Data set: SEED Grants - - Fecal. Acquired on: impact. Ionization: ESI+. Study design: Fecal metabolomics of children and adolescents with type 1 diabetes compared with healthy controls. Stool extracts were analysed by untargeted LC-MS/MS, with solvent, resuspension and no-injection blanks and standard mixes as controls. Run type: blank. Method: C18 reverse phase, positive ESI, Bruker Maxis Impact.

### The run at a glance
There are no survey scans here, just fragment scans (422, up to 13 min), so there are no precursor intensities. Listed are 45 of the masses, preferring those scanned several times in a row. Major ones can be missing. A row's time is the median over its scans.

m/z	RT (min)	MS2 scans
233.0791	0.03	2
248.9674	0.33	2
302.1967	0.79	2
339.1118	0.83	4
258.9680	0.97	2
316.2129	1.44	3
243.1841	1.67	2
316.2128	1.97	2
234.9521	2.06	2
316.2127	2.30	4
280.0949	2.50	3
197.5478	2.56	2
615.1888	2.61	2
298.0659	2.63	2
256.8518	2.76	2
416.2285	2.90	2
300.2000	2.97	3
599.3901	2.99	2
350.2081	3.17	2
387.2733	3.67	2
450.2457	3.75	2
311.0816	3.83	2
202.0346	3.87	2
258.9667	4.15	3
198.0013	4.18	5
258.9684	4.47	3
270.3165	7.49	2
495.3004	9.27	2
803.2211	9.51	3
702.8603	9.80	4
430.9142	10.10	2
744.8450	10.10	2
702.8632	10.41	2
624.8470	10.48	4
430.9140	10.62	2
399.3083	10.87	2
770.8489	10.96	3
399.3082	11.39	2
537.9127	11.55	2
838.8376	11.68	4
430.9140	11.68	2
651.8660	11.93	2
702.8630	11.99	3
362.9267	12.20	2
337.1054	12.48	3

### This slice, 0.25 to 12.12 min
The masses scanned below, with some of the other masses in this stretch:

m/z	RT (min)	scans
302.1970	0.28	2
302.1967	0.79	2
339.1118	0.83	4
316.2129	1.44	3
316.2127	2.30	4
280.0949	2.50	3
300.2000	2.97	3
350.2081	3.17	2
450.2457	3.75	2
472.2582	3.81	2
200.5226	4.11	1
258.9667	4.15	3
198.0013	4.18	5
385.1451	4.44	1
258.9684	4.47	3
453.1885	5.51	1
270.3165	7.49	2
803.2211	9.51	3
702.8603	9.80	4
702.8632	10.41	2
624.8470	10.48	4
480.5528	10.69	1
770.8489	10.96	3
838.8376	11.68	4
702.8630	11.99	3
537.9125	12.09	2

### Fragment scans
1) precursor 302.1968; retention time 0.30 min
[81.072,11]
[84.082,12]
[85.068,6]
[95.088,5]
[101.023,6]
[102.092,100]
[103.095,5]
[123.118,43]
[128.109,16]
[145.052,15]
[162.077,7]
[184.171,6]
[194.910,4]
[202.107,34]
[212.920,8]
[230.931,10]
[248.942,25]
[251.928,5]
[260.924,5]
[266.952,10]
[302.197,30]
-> Ion formula C15H28NO5+; adduct and structure open.
Peak formulas, by exact mass:
  81.072 C6H9+
  84.082 C5H10N+
  101.023 C4H5O3+
  102.092 C5H12NO+
  123.118 C9H15+
  128.109 C7H14NO+
  145.052 C6H9O4+
  162.077 C6H12NO4+
  184.171 C11H22NO+
  202.107 C9H16NO4+
  302.197 C15H28NO5+ precursor
Structure candidates for C15H27NO5 [M+H]+, most likely first:
  36% CC1(C)CC(OC(=O)CCC(=O)O)CC(C)(C)N1CCO
  5% CCON1C(C)(C)CC(OC(=O)CCC(=O)O)CC1(C)C
  59% not listed

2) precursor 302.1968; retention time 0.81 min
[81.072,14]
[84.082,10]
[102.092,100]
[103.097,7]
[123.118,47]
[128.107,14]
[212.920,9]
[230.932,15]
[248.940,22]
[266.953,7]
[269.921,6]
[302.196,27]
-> Ion formula C15H28NO5+; adduct and structure open.
Peak formulas, by exact mass:
  81.072 C6H9+
  84.082 C5H10N+
  102.092 C5H12NO+
  123.118 C9H15+
  128.107 C7H14NO+
  302.196 C15H28NO5+ precursor
Structure candidates for C15H27NO5 [M+H]+, most likely first:
  56% CC1(C)CC(OC(=O)CCC(=O)O)CC(C)(C)N1CCO
  5% CCON1C(C)(C)CC(OC(=O)CCC(=O)O)CC1(C)C
  39% not listed

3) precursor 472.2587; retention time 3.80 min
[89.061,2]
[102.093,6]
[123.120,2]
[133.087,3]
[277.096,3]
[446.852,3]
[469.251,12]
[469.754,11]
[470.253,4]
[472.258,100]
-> No confident match or formula.

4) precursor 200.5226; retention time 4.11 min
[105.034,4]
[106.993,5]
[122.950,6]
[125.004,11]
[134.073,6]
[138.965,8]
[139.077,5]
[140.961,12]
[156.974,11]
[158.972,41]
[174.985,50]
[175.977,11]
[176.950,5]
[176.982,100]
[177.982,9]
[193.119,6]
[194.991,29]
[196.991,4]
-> Likely inorganic or metal-containing ion.

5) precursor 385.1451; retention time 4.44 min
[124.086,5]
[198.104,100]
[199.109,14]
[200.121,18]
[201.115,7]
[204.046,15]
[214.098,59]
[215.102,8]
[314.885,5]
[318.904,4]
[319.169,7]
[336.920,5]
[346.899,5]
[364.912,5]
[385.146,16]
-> Ion C18H21N6O2S+, likely [M+H]+ of C18H20N6O2S; structure open. Likely class: Benzene and substituted derivatives.
Peak formulas, by exact mass:
  124.086 C6H10N3+
  214.098 C12H12N3O+
  319.169 C18H19N6+ (H2O2S lost)
  385.146 C18H21N6O2S+ precursor
Structure candidates for C18H20N6O2S [M+H]+, most likely first:
  23% Cc1cc(C)nc(Nc2ccc(S(=O)(=O)Nc3nc(C)cc(C)n3)cc2)n1 (in silico)
  77% not listed

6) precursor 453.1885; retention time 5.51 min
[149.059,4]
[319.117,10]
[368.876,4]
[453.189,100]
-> Tentative composition C24H30NaO7+.

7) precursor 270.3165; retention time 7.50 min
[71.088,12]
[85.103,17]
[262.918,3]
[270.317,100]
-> Ion formula C18H40N+; adduct and structure open. Likely class: Organonitrogen compounds.
Peak formulas, by exact mass:
  85.103 C6H13+
  270.317 C18H40N+ precursor

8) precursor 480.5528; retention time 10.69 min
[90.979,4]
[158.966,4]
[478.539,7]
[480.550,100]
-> Tentative composition C33H70N+.

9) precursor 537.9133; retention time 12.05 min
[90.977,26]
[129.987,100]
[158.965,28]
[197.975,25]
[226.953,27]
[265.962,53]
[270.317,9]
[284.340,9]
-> Likely inorganic or metal-containing ion.

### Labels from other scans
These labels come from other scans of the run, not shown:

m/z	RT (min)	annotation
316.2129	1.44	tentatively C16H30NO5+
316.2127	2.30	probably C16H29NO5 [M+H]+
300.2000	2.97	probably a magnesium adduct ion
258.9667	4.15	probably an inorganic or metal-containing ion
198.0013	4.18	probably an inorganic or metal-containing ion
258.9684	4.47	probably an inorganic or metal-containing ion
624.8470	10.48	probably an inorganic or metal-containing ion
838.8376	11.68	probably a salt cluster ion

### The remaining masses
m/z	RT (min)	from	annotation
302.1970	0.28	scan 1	C15H28NO5+
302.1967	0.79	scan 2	C15H28NO5+
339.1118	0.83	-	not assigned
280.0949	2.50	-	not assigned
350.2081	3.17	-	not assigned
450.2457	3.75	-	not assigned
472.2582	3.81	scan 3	not assigned
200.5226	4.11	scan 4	probably an inorganic or metal-containing ion
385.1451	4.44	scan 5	probably C18H20N6O2S [M+H]+
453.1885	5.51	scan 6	tentatively C24H30NaO7+
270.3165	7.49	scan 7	C18H40N+
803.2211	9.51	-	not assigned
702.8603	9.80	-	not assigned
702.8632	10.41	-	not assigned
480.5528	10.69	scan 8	tentatively C33H70N+
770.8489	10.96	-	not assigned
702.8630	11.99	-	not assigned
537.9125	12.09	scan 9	probably an inorganic or metal-containing ion